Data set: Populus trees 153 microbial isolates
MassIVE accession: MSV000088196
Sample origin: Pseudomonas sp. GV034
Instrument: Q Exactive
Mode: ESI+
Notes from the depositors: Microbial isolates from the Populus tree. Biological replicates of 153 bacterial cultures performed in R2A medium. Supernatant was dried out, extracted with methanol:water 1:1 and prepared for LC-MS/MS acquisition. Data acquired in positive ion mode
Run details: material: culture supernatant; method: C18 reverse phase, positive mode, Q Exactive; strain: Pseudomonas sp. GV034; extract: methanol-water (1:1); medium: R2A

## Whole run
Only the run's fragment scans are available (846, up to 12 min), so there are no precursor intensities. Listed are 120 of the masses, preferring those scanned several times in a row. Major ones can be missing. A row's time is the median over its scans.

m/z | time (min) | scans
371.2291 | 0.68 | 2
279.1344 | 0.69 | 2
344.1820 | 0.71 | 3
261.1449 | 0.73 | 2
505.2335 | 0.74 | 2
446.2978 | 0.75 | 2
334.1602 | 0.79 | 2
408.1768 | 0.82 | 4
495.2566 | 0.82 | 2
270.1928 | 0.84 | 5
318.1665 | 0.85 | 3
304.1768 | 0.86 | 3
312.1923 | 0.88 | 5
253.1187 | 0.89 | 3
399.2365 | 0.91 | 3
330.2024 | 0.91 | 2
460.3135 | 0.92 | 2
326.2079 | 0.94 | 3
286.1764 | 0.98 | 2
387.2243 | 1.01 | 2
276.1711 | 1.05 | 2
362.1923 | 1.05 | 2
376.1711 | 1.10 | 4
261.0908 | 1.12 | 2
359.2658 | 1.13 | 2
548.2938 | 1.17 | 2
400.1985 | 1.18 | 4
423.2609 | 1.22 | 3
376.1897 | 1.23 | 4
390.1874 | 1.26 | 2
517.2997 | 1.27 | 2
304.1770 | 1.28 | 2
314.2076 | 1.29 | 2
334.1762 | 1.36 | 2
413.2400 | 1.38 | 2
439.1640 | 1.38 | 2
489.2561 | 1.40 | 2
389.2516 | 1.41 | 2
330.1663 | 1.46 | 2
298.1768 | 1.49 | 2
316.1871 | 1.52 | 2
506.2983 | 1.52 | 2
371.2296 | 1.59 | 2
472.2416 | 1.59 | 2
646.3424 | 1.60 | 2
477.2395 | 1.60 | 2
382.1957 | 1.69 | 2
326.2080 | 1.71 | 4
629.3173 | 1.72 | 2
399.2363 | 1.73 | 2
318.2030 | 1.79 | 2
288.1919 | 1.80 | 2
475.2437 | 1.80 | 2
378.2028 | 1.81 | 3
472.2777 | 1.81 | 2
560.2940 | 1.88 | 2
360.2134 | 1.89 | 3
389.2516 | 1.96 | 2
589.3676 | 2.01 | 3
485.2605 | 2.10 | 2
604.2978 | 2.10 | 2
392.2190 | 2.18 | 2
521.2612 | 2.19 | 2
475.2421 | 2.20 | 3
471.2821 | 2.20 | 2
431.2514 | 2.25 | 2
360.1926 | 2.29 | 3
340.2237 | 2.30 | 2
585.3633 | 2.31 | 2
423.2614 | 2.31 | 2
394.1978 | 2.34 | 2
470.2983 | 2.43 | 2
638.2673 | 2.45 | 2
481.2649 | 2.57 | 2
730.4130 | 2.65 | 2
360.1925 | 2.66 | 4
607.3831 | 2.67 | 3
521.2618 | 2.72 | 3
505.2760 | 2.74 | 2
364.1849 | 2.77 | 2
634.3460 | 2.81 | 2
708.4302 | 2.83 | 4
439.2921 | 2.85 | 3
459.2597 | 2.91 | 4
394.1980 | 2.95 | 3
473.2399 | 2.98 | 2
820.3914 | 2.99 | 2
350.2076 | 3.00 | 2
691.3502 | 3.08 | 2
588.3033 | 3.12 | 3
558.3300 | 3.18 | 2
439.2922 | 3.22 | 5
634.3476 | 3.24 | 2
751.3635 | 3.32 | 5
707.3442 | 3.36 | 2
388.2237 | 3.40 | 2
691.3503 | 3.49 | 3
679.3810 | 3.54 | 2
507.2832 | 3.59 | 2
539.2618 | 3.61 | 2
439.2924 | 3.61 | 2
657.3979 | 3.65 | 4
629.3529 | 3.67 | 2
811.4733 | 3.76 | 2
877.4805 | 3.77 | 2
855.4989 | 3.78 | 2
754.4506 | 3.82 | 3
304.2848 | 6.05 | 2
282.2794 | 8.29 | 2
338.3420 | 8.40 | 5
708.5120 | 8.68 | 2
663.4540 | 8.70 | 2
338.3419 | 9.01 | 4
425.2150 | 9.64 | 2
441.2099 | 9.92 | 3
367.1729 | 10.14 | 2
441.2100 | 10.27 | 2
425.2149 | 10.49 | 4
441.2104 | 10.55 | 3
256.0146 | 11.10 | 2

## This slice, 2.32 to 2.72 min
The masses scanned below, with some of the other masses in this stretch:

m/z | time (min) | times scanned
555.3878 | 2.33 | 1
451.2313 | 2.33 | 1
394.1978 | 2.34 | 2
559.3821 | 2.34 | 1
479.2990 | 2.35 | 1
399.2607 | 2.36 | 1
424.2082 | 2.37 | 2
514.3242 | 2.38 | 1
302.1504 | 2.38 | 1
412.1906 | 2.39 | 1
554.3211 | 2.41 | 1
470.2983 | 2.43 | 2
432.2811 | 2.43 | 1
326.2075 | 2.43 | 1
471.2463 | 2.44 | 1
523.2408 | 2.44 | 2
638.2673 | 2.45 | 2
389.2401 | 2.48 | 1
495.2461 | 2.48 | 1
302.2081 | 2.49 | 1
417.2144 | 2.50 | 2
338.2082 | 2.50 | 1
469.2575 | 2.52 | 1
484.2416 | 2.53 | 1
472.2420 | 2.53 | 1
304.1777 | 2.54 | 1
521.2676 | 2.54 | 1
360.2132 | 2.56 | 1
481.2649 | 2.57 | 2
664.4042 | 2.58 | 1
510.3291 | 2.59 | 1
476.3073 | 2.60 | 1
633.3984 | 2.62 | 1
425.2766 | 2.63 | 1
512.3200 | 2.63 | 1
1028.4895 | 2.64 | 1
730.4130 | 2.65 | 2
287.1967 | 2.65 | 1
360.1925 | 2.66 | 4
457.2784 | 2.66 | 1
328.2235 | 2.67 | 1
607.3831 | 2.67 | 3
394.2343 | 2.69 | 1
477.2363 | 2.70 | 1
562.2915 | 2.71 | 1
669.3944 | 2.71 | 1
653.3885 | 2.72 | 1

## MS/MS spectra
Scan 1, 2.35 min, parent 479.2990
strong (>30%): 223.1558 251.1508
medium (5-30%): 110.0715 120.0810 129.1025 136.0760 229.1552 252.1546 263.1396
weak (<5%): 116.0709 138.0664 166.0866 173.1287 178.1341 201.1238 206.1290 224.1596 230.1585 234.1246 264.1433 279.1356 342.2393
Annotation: The ion is C23H39N6O5+. (p = 0.94). Likely class: Polypeptides.
Peaks:
- m/z 110.0715 C5H8N3+
- m/z 136.0760 C8H10NO+
- m/z 178.1341 C10H16N3+
- m/z 223.1558 C11H19N4O+
- m/z 229.1552 C11H21N2O3+
- m/z 251.1508 C12H19N4O2+
- m/z 263.1396 C14H19N2O3+

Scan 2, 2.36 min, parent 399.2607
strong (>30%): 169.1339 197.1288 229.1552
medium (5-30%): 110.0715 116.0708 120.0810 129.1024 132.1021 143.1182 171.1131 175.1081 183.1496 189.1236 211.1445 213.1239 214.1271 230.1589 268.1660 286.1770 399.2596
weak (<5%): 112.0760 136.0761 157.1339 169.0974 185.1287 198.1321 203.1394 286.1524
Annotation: The ion is C19H35N4O5+. Possibly formed in the source. (p = 0.99).
Peaks:
- m/z 110.0715 C5H8N3+
- m/z 116.0708 C5H10NO2+
- m/z 132.1021 C6H14NO2+
- m/z 136.0761 C8H10NO+
- m/z 143.1182 C7H15N2O+
- m/z 169.1339 C9H17N2O+
- m/z 171.1131 C8H15N2O2+
- m/z 175.1081 C7H15N2O3+
- m/z 183.1496 C10H19N2O+
- m/z 185.1287 C9H17N2O2+
- m/z 189.1236 C8H17N2O3+
- m/z 197.1288 C10H17N2O2+
- m/z 203.1394 C9H19N2O3+ (loss of C10H16N2O2)
- m/z 211.1445 C11H19N2O2+ (loss of C8H16N2O3)
- m/z 213.1239 C10H17N2O3+ (loss of C9H18N2O2)
- m/z 229.1552 C11H21N2O3+ (loss of C8H14N2O2)
- m/z 268.1660 C13H22N3O3+ (loss of C6H13NO2)
- m/z 286.1770 C13H24N3O4+ (loss of C6H11NO)
- m/z 399.2596 C19H35N4O5+ (precursor)

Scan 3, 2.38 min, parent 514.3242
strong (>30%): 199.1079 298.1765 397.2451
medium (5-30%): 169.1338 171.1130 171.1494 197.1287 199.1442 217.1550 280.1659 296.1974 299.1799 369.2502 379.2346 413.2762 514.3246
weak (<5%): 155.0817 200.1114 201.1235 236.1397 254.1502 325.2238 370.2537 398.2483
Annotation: C24H44N5O7+; most likely C24H43N5O7 as [M+H]+. No structure assigned. (p = 1.00). Likely class: Polypeptides.
Peaks:
- m/z 169.1338 C9H17N2O+
- m/z 171.1130 C8H15N2O2+
- m/z 171.1494 C9H19N2O+
- m/z 197.1287 C10H17N2O2+
- m/z 199.1079 C9H15N2O3+
- m/z 199.1442 C10H19N2O2+
- m/z 217.1550 C10H21N2O3+
- m/z 280.1659 C14H22N3O3+
- m/z 296.1974 C15H26N3O3+
- m/z 298.1765 C14H24N3O4+
- m/z 369.2502 C18H33N4O4+ (loss of C6H11NO3)
- m/z 379.2346 C19H31N4O4+ (loss of C5H13NO3)
- m/z 397.2451 C19H33N4O5+ (loss of C5H11NO2)
- m/z 413.2762 C20H37N4O5+ (loss of C4H7NO2)
- m/z 514.3246 C24H44N5O7+ (precursor)
Ranked candidates for C24H43N5O7 [M+H]+:
- CC(C)C(NC(=O)C(NC(=O)C(NC(=O)C1CCCN1C(=O)C(N)C(C)O)C(C)C)C(C)C)C(=O)O (in silico) (0.11)
- not listed (0.89)

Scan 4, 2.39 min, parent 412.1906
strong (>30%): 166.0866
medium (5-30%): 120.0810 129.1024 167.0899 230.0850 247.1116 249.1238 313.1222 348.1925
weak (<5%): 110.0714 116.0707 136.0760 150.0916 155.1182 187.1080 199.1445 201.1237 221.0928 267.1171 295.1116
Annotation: C19H30N3O5S+; most likely C19H29N3O5S as [M+H]+. No structure assigned. (p = 0.99).
Peaks:
- m/z 166.0866 C9H12NO2+
- m/z 230.0850 C10H16NO3S+ (loss of C9H14N2O2)
- m/z 249.1238 C13H17N2O3+ (loss of C6H13NO2S)
- m/z 313.1222 C14H21N2O4S+ (loss of C5H9NO)
- m/z 348.1925 C18H26N3O4+ (loss of CH4OS)
Ranked candidates for C19H29N3O5S [M+H]+:
- CC(C)C(N)C(=O)NC(CCS(C)=O)C(=O)NC(Cc1ccccc1)C(=O)O (in silico) (0.10)
- not listed (0.90)

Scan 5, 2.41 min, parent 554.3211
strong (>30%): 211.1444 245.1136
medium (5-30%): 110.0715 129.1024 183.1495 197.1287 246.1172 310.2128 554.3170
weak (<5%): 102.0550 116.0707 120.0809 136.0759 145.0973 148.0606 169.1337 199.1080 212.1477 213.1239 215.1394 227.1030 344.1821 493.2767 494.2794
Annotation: C26H44N5O8+; most likely C26H43N5O8 as [M+H]+. No structure assigned. (p = 0.94).
Peaks:
- m/z 110.0715 C5H8N3+
- m/z 136.0759 C8H10NO+
- m/z 183.1495 C10H19N2O+
- m/z 197.1287 C10H17N2O2+
- m/z 211.1444 C11H19N2O2+
- m/z 245.1136 C10H17N2O5+
- m/z 310.2128 C16H28N3O3+
- m/z 344.1821 C15H26N3O6+
- m/z 554.3170 C26H44N5O8+ (precursor)
Ranked candidates for C26H43N5O8 [M+H]+:
- CC(C)CC(N)C(=O)N1CCCC1C(=O)NC(C(=O)N1CCCC1C(=O)NC(CCC(=O)O)C(=O)O)C(C)C (in silico) (0.09)
- CCC(C)C(N)C(=O)N1CCCC1C(=O)NC(C(=O)N1CCCC1C(=O)NC(CCC(=O)O)C(=O)O)C(C)C (in silico) (0.03)
- not listed (0.88)

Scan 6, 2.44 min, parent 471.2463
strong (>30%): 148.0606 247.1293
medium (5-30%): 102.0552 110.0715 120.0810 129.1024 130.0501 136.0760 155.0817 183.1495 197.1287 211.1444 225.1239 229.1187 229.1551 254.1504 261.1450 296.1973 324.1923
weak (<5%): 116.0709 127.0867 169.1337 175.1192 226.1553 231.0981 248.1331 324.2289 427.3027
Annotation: C21H35N4O8+; most likely C21H34N4O8 as [M+H]+. No structure assigned. (p = 0.96).
Peaks:
- m/z 102.0552 C4H8NO2+
- m/z 110.0715 C5H8N3+
- m/z 130.0501 C5H8NO3+
- m/z 136.0760 C8H10NO+
- m/z 148.0606 C5H10NO4+
- m/z 155.0817 C7H11N2O2+
- m/z 183.1495 C10H19N2O+
- m/z 197.1287 C10H17N2O2+
- m/z 211.1444 C11H19N2O2+
- m/z 225.1239 C11H17N2O3+
- m/z 229.1187 C10H17N2O4+
- m/z 229.1551 C11H21N2O3+
- m/z 247.1293 C10H19N2O5+
- m/z 254.1504 C12H20N3O3+
- m/z 261.1450 C11H21N2O5+
- m/z 296.1973 C15H26N3O3+ (loss of C6H9NO5)
- m/z 324.1923 C16H26N3O4+ (loss of C5H9NO4)

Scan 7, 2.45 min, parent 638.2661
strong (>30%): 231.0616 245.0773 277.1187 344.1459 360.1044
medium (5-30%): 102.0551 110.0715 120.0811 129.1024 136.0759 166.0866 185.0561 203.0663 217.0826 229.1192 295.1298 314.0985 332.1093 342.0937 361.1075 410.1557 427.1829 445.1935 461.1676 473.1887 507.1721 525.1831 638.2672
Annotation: C28H40N5O12+; most likely C28H39N5O12 as [M+H]+. No structure assigned. (p = 1.00). Likely class: Carboxylic acids and derivatives.
Peaks:
- m/z 102.0551 C4H8NO2+
- m/z 110.0715 C5H8N3+
- m/z 136.0759 C8H10NO+
- m/z 166.0866 C9H12NO2+
- m/z 185.0561 C7H9N2O4+
- m/z 203.0663 C7H11N2O5+
- m/z 217.0826 C8H13N2O5+
- m/z 229.1192 C10H17N2O4+
- m/z 231.0616 C8H11N2O6+
- m/z 245.0773 C9H13N2O6+
- m/z 277.1187 C14H17N2O4+
- m/z 295.1298 C14H19N2O5+
- m/z 314.0985 C12H16N3O7+
- m/z 332.1093 C12H18N3O8+
- m/z 342.0937 C13H16N3O8+
- m/z 344.1459 C14H22N3O7+
- m/z 360.1044 C13H18N3O9+
- m/z 410.1557 C18H24N3O8+
- m/z 445.1935 C18H29N4O9+ (loss of C10H11NO3)
- m/z 473.1887 C19H29N4O10+ (loss of C9H11NO2)
- m/z 507.1721 C22H27N4O10+ (loss of C6H13NO2)
- m/z 525.1831 C22H29N4O11+ (loss of C6H11NO)
- m/z 638.2672 C28H40N5O12+ (precursor)

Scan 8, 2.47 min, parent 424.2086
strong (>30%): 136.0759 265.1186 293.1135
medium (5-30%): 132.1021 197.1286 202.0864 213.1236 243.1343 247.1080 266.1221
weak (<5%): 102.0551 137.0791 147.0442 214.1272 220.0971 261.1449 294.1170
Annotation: [M+H]+ of C20H29N3O7; a weak lead is Tyr-Leu-Glu, CC(C)CC(NC(=O)C(N)Cc1ccc(O)cc1)C(=O)NC(CCC(=O)O)C(=O)O or something close to it. (p = 0.51).
Peaks:
- m/z 132.1021 C6H14NO2+
- m/z 136.0759 C8H10NO+
- m/z 197.1286 C10H17N2O2+
- m/z 202.0864 C12H12NO2+
- m/z 213.1236 C10H17N2O3+
- m/z 243.1343 C11H19N2O4+ (loss of C9H11NO3)
- m/z 247.1080 C13H15N2O3+ (loss of C7H15NO4)
- m/z 265.1186 C13H17N2O4+ (loss of C7H13NO3)
- m/z 293.1135 C14H17N2O5+ (loss of C6H13NO2)

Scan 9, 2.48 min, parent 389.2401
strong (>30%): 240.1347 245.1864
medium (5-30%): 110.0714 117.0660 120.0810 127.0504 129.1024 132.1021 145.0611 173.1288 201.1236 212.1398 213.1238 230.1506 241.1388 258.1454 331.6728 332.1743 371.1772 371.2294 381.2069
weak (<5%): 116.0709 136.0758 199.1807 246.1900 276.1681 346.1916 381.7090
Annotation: C17H33N4O6+; most likely C17H32N4O6 as [M+H]+. No structure assigned. (p = 0.98).
Peaks:
- m/z 110.0714 C5H8N3+
- m/z 116.0709 C5H10NO2+
- m/z 117.0660 C4H9N2O2+
- m/z 127.0504 C5H7N2O2+
- m/z 132.1021 C6H14NO2+
- m/z 136.0758 C8H10NO+
- m/z 145.0611 C5H9N2O3+
- m/z 173.1288 C8H17N2O2+
- m/z 199.1807 C11H23N2O+ (loss of C6H10N2O5)
- m/z 201.1236 C9H17N2O3+ (loss of C8H16N2O3)
- m/z 212.1398 C10H18N3O2+ (loss of C7H15NO4)
- m/z 213.1238 C10H17N2O3+ (loss of C7H16N2O3)
- m/z 230.1506 C10H20N3O3+ (loss of C7H13NO3)
- m/z 240.1347 C11H18N3O3+ (loss of C6H15NO3)
- m/z 245.1864 C12H25N2O3+ (loss of C5H8N2O3)
- m/z 258.1454 C11H20N3O4+ (loss of C6H13NO2)
- m/z 371.2294 C17H31N4O5+ (loss of H2O)

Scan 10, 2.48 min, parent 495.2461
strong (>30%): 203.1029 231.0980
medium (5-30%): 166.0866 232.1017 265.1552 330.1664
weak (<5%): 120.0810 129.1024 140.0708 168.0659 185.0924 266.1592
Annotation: C23H35N4O8+; most likely C23H34N4O8 as [M+H]+. No structure assigned. (p = 1.00).
Peaks:
- m/z 166.0866 C9H12NO2+
- m/z 203.1029 C8H15N2O4+
- m/z 231.0980 C9H15N2O5+
- m/z 265.1552 C14H21N2O3+
- m/z 330.1664 C14H24N3O6+ (loss of C9H11NO2)
Ranked candidates for C23H34N4O8 [M+H]+:
- CC(C)C(NC(=O)C(CCC(=O)O)NC(=O)C(N)C(C)O)C(=O)NC(Cc1ccccc1)C(=O)O (in silico) (0.17)
- not listed (0.83)

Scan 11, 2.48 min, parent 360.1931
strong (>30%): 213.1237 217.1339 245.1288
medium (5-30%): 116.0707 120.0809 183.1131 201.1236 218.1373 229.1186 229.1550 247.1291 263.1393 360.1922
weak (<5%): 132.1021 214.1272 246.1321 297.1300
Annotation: [M+H]+ of C19H25N3O4; probably Phe-Pro-Pro, NC(Cc1ccccc1)C(=O)N1CCCC1C(=O)N1CCCC1C(=O)O or a near isomer. (p = 0.74). Likely class: Polypeptides.
Peaks:
- m/z 116.0707 C5H10NO2+
- m/z 132.1021 C6H14NO2+
- m/z 183.1131 C9H15N2O2+ (loss of C10H11NO2)
- m/z 201.1236 C9H17N2O3+ (loss of C10H9NO)
- m/z 213.1237 C10H17N2O3+ (loss of C9H9NO)
- m/z 217.1339 C13H17N2O+ (loss of C6H9NO3)
- m/z 229.1186 C10H17N2O4+ (loss of C9H9N)
- m/z 229.1550 C11H21N2O3+ (loss of C8H5NO)
- m/z 245.1288 C14H17N2O2+ (loss of C5H9NO2)
- m/z 263.1393 C14H19N2O3+ (loss of C5H7NO)
- m/z 360.1922 C19H26N3O4+ (precursor)

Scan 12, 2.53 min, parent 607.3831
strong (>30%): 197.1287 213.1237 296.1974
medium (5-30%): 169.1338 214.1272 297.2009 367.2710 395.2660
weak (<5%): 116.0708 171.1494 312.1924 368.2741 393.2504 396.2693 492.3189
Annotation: [M+H]+ of C30H50N6O7; a weak lead is CC(C)C(NC(=O)C1CCCN1)C(=O)NC(C(=O)NC(C(=O)N1CCCC1C(=O)N1CCCC1C(=O)O)C(C)C)C(C)C or something close to it. (p = 0.65).
Peaks:
- m/z 116.0708 C5H10NO2+
- m/z 169.1338 C9H17N2O+
- m/z 197.1287 C10H17N2O2+
- m/z 213.1237 C10H17N2O3+
- m/z 296.1974 C15H26N3O3+
- m/z 312.1924 C15H26N3O4+
- m/z 395.2660 C20H35N4O4+

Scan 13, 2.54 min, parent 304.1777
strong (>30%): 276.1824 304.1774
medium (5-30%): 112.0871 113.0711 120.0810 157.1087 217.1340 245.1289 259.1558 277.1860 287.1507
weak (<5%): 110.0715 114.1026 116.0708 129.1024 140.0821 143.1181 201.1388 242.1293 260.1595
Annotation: [M+H]+ of C15H21N5O2; a weak lead is N=C(N)NCCCC1NC(=O)C(Cc2ccccc2)NC1=O or something close to it. (p = 0.60).
Peaks:
- m/z 112.0871 C5H10N3+ (loss of C10H12N2O2)
- m/z 113.0711 C5H9N2O+ (loss of C10H13N3O)
- m/z 157.1087 C6H13N4O+ (loss of C9H9NO)
- m/z 217.1340 C13H17N2O+ (loss of C2H5N3O)
- m/z 245.1289 C14H17N2O2+ (loss of CH5N3)
- m/z 259.1558 C14H19N4O+ (loss of CH3NO)
- m/z 276.1824 C14H22N5O+ (loss of CO)
- m/z 287.1507 C15H19N4O2+ (loss of NH3)
- m/z 304.1774 C15H22N5O2+ (precursor)

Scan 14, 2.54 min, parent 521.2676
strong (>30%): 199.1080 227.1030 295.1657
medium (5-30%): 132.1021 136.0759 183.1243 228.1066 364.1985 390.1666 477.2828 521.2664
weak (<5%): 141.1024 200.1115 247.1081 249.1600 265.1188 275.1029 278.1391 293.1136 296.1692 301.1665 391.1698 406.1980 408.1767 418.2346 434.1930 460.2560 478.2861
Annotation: By mass alone: 136.0759 C8H10NO+, 132.1021 C6H14NO2+. Commonly read as 136.0759 (tyrosine immonium), though other structures fit. Candidate ion formulas, none certain: C27H41N2O6S+, score 0.34.

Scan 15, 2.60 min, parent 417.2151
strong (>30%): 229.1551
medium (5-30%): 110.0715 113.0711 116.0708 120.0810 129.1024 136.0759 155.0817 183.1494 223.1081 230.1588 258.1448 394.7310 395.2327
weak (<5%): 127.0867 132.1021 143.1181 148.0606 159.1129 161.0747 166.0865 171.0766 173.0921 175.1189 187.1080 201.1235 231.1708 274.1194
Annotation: By mass alone: 155.0817 C7H11N2O2+, 136.0759 C8H10NO+, 116.0708 C5H10NO2+, 113.0711 C5H9N2O+, 110.0715 C5H8N3+.

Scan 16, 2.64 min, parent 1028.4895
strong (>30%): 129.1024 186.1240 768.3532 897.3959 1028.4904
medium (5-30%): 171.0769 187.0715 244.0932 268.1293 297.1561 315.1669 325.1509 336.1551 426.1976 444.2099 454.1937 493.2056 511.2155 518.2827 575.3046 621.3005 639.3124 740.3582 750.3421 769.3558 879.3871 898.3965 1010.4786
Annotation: Losses from the precursor: H2O to 1010.4786. By mass alone: 171.0769 C7H11N2O3+.

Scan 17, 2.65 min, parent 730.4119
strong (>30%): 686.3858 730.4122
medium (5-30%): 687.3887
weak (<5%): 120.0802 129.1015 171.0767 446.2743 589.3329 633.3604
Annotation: [M+Na]+ of C34H57N7O9; probably CC(C)C(NC(=O)C(NC(=O)C1CCCN1C(=O)C(N)C(C)O)C(C)C)C(=O)NC(C(=O)N1CCCC1C(=O)N1CCCC1C(=O)O)C(C)C or a near isomer. This ion alone may not settle the call. (p = 0.75).
Peaks:
- m/z 589.3329 C27H46N6NaO7+ (loss of C7H11NO2)
- m/z 730.4122 C34H57N7NaO9+ (precursor)

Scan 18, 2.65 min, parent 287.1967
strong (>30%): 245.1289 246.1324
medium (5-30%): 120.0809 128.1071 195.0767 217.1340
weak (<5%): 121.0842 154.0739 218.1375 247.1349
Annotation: C14H27N2O4+; most likely C14H26N2O4 as [M+H]+. No structure assigned. Some main peaks are unassigned, so the spectrum may be mixed.

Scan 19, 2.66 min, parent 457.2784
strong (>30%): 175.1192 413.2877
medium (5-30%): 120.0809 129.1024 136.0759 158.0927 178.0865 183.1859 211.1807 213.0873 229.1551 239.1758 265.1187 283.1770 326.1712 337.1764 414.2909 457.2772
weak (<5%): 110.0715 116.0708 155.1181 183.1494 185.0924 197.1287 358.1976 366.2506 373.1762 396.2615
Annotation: By mass alone: 158.0927 C6H12N3O2+, 136.0759 C8H10NO+.

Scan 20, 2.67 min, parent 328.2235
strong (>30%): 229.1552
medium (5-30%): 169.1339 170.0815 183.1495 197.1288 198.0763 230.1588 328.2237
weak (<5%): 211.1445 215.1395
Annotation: [M+H]+ of C16H29N3O4; a weak lead is Diprotin B, CC(C)CC(NC(=O)C1CCCN1C(=O)C(N)C(C)C)C(=O)O or something close to it. (p = 0.53). Likely class: Carboxylic acids and derivatives.
Peaks:
- m/z 169.1339 C9H17N2O+ (loss of C7H13NO3)
- m/z 170.0815 C8H12NO3+ (loss of C8H18N2O)
- m/z 183.1495 C10H19N2O+ (loss of C6H11NO3)
- m/z 197.1288 C10H17N2O2+ (loss of C6H13NO2)
- m/z 198.0763 C9H12NO4+ (loss of C7H18N2)
- m/z 229.1552 C11H21N2O3+ (loss of C5H9NO)
- m/z 328.2237 C16H30N3O4+ (precursor)
Ranked candidates for C16H29N3O4 [M+H]+:
- Diprotin B, CC(C)CC(NC(=O)C1CCCN1C(=O)C(N)C(C)C)C(=O)O (0.31)
- CCC(C)C(NC(=O)C1CCCN1C(=O)C(N)C(C)C)C(=O)O (0.31)
- not listed (0.38)

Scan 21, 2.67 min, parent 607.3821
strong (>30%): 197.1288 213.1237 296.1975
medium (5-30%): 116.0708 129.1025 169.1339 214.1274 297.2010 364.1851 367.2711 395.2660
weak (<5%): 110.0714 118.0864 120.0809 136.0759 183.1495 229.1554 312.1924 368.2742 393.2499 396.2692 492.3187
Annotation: [M+H]+ of C30H50N6O7; a weak lead is CC(C)C(NC(=O)C1CCCN1)C(=O)NC(C(=O)NC(C(=O)N1CCCC1C(=O)N1CCCC1C(=O)O)C(C)C)C(C)C or something close to it. (p = 0.65). Likely class: Polypeptides.
Peaks:
- m/z 116.0708 C5H10NO2+
- m/z 169.1339 C9H17N2O+
- m/z 197.1288 C10H17N2O2+
- m/z 213.1237 C10H17N2O3+
- m/z 296.1975 C15H26N3O3+
- m/z 312.1924 C15H26N3O4+
- m/z 395.2660 C20H35N4O4+

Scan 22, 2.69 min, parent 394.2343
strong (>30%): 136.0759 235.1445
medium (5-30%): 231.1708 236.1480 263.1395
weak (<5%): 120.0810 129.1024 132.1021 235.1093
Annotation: C20H32N3O5+; most likely C20H31N3O5 as [M+H]+. No structure assigned. (p = 0.99).
Peaks:
- m/z 136.0759 C8H10NO+
- m/z 231.1708 C11H23N2O3+ (loss of C9H9NO2)
- m/z 235.1445 C13H19N2O2+ (loss of C7H13NO3)
- m/z 263.1395 C14H19N2O3+ (loss of C6H13NO2)
Ranked candidates for C20H31N3O5 [M+H]+:
- Tyr-Val-Leu, CC(C)CC(NC(=O)C(NC(=O)C(N)Cc1ccc(O)cc1)C(C)C)C(=O)O (0.11)
- Tyr-Val-Ile, CCC(C)C(NC(=O)C(NC(=O)C(N)Cc1ccc(O)cc1)C(C)C)C(=O)O (0.07)
- not listed (0.82)

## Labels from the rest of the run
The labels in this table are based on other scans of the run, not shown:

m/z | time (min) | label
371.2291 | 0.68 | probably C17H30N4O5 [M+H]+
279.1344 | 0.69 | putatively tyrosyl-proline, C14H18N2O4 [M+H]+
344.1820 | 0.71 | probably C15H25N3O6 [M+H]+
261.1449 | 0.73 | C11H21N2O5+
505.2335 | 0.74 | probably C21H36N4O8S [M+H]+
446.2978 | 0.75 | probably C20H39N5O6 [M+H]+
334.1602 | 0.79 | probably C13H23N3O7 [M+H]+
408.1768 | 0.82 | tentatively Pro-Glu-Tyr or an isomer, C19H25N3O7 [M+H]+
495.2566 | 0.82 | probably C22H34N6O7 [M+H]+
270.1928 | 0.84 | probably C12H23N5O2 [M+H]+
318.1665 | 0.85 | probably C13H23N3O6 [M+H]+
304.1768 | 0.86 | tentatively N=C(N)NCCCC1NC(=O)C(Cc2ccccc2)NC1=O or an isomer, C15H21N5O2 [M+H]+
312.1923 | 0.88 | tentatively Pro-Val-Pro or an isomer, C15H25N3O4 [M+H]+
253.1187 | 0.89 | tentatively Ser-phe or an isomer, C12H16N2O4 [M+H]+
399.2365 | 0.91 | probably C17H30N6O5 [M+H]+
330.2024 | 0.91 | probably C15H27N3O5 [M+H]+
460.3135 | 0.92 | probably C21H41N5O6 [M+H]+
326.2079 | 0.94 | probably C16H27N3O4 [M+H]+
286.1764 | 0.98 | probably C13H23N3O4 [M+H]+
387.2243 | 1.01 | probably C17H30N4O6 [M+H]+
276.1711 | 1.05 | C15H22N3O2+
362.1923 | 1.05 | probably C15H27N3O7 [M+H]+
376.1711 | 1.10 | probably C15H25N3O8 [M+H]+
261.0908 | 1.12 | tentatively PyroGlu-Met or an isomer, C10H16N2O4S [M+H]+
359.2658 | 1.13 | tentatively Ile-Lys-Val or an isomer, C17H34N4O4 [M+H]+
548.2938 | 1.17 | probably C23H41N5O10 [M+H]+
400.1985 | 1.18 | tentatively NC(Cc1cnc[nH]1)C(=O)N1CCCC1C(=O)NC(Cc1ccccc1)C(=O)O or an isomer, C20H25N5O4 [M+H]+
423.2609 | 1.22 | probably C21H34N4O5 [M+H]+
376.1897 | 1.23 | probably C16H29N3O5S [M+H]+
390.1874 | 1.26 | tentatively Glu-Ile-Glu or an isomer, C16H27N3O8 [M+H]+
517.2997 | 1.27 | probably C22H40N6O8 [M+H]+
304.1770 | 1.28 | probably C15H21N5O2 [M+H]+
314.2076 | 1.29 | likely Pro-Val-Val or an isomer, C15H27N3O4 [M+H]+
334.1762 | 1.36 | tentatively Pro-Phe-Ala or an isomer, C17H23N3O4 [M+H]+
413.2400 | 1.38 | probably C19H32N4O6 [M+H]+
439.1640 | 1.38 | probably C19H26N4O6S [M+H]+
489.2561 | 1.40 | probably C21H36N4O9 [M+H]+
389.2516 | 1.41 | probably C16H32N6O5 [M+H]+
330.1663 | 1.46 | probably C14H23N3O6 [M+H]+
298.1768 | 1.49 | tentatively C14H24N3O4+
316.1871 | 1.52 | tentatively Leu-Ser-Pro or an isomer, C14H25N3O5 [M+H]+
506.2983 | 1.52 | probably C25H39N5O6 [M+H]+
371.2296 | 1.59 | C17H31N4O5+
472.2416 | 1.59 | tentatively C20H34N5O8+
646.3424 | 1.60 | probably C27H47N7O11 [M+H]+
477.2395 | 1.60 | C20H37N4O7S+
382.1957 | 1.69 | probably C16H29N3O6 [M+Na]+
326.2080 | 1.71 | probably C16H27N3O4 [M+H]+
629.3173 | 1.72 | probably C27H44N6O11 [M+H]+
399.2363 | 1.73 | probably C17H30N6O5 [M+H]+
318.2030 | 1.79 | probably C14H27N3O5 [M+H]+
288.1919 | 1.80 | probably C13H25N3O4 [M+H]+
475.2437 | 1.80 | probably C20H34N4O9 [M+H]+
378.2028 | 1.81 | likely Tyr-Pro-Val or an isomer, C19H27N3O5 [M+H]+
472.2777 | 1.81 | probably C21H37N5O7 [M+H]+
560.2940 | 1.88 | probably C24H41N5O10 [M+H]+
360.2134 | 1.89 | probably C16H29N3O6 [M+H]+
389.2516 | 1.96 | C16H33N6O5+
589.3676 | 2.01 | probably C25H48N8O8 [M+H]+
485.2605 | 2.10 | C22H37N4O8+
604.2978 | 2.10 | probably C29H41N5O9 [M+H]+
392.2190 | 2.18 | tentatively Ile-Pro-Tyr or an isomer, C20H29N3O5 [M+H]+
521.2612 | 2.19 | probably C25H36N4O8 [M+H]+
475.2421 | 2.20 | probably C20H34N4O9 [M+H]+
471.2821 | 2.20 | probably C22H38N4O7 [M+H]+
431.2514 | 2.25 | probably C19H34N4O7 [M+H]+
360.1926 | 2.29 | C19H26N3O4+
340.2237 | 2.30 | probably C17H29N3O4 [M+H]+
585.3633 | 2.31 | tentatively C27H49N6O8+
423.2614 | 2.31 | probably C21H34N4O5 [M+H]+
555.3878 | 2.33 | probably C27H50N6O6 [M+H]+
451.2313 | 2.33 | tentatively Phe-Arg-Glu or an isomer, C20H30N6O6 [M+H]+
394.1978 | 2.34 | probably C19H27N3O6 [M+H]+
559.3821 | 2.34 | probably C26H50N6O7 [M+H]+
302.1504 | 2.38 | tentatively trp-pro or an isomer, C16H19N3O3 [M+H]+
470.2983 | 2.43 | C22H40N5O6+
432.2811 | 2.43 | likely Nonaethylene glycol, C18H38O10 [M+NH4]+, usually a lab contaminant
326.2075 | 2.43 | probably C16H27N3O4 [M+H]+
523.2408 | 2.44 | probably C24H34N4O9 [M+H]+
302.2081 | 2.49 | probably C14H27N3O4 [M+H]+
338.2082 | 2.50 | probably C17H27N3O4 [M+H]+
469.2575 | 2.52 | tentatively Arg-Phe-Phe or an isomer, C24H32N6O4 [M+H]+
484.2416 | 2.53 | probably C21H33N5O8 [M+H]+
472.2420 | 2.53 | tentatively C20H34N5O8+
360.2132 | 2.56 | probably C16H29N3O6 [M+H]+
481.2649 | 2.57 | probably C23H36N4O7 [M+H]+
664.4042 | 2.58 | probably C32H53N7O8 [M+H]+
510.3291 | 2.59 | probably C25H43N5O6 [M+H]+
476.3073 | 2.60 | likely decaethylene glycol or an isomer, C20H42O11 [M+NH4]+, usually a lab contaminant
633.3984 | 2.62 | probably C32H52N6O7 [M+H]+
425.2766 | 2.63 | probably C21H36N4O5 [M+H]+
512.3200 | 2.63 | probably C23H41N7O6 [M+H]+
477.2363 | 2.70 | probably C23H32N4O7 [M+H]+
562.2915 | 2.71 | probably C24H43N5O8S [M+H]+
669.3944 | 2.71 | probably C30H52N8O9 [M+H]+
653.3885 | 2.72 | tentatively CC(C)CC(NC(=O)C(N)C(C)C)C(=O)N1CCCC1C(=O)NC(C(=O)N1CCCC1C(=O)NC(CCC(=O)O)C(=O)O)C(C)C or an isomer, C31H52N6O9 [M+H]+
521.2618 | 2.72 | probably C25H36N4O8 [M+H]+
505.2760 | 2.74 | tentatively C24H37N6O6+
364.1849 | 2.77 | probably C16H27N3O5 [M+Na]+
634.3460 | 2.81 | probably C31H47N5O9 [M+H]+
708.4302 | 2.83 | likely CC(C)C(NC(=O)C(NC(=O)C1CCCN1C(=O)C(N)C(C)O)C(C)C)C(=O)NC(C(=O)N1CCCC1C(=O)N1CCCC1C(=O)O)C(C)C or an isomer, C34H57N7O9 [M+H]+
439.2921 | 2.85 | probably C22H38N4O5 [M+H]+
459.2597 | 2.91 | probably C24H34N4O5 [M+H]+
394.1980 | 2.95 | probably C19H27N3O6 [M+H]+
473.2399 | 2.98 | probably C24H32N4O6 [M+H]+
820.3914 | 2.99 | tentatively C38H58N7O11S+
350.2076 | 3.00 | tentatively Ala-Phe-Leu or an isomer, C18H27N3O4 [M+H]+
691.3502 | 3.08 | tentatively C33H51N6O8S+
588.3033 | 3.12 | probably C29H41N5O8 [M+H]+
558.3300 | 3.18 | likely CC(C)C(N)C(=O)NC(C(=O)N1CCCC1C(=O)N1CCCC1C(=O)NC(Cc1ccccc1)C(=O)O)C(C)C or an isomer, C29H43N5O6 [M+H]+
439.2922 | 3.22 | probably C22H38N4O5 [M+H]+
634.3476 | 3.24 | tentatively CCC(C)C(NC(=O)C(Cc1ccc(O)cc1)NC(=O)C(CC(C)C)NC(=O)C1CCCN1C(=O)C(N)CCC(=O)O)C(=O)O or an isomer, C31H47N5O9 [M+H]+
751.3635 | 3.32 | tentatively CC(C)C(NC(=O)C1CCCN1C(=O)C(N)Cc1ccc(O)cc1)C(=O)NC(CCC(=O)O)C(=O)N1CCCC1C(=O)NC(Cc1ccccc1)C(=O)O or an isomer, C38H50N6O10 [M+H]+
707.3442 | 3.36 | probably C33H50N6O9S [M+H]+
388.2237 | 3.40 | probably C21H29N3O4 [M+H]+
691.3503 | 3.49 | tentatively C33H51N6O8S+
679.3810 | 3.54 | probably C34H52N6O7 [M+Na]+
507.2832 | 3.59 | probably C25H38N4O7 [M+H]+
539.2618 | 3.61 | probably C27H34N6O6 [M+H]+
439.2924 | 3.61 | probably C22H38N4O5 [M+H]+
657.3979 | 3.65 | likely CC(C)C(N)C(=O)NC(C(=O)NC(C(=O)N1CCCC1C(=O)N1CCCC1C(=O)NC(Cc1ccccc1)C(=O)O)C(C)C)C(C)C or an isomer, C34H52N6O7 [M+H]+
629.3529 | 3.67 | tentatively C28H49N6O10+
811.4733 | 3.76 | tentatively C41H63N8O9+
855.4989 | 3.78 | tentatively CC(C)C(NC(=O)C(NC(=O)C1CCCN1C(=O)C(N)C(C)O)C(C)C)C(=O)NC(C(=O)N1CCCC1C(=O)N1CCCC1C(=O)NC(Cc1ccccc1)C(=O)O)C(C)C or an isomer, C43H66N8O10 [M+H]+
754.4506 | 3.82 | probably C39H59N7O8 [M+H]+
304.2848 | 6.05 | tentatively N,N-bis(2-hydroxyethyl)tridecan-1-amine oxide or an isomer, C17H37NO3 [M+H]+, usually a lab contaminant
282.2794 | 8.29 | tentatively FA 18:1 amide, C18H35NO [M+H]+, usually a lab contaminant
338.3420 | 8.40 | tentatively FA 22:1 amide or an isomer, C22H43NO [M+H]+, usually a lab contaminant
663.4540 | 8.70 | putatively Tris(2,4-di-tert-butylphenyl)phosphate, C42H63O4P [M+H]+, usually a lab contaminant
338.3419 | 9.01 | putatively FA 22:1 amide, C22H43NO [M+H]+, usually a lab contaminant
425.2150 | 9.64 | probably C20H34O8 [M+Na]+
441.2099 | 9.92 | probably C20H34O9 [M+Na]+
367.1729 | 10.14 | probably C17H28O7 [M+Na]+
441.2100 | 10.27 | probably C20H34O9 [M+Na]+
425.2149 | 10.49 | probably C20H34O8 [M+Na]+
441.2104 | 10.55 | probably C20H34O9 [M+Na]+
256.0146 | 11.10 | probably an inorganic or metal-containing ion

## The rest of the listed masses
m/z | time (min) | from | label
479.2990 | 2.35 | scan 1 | C23H39N6O5+
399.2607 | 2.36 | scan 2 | C19H35N4O5+
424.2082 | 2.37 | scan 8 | tentatively Tyr-Leu-Glu or an isomer, C20H29N3O7 [M+H]+
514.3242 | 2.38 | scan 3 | probably C24H43N5O7 [M+H]+
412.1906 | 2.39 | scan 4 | probably C19H29N3O5S [M+H]+
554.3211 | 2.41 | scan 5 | probably C26H43N5O8 [M+H]+
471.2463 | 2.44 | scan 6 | probably C21H34N4O8 [M+H]+
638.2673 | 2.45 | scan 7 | probably C28H39N5O12 [M+H]+
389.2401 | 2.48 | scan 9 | probably C17H32N4O6 [M+H]+
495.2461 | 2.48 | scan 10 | probably C23H34N4O8 [M+H]+
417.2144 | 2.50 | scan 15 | no label
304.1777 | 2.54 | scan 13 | tentatively N=C(N)NCCCC1NC(=O)C(Cc2ccccc2)NC1=O or an isomer, C15H21N5O2 [M+H]+
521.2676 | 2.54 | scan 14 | no label
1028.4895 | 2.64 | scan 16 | no label
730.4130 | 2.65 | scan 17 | likely CC(C)C(NC(=O)C(NC(=O)C1CCCN1C(=O)C(N)C(C)O)C(C)C)C(=O)NC(C(=O)N1CCCC1C(=O)N1CCCC1C(=O)O)C(C)C or an isomer, C34H57N7O9 [M+Na]+
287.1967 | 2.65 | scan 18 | probably C14H26N2O4 [M+H]+ (the spectrum may be mixed)
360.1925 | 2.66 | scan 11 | likely Phe-Pro-Pro or an isomer, C19H25N3O4 [M+H]+
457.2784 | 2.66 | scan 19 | no label
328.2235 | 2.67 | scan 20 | tentatively Diprotin B or an isomer, C16H29N3O4 [M+H]+
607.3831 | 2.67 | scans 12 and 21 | tentatively CC(C)C(NC(=O)C1CCCN1)C(=O)NC(C(=O)NC(C(=O)N1CCCC1C(=O)N1CCCC1C(=O)O)C(C)C)C(C)C or an isomer, C30H50N6O7 [M+H]+
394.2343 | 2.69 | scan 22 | probably C20H31N3O5 [M+H]+
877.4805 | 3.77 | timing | probably [M+Na]+ of the molecule that gives 855.4989 (C43H66N8O10)
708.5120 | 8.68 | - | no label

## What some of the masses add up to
- At 3.78 min, 2 masses probably come from one molecule, tentatively CC(C)C(NC(=O)C(NC(=O)C1CCCN1C(=O)C(N)C(C)O)C(C)C)C(=O)NC(C(=O)N1CCCC1C(=O)N1CCCC1C(=O)NC(Cc1ccccc1)C(=O)O)C(C)C or an isomer (C43H66N8O10): 855.4989 [M+H]+ and 877.4805 [M+Na]+.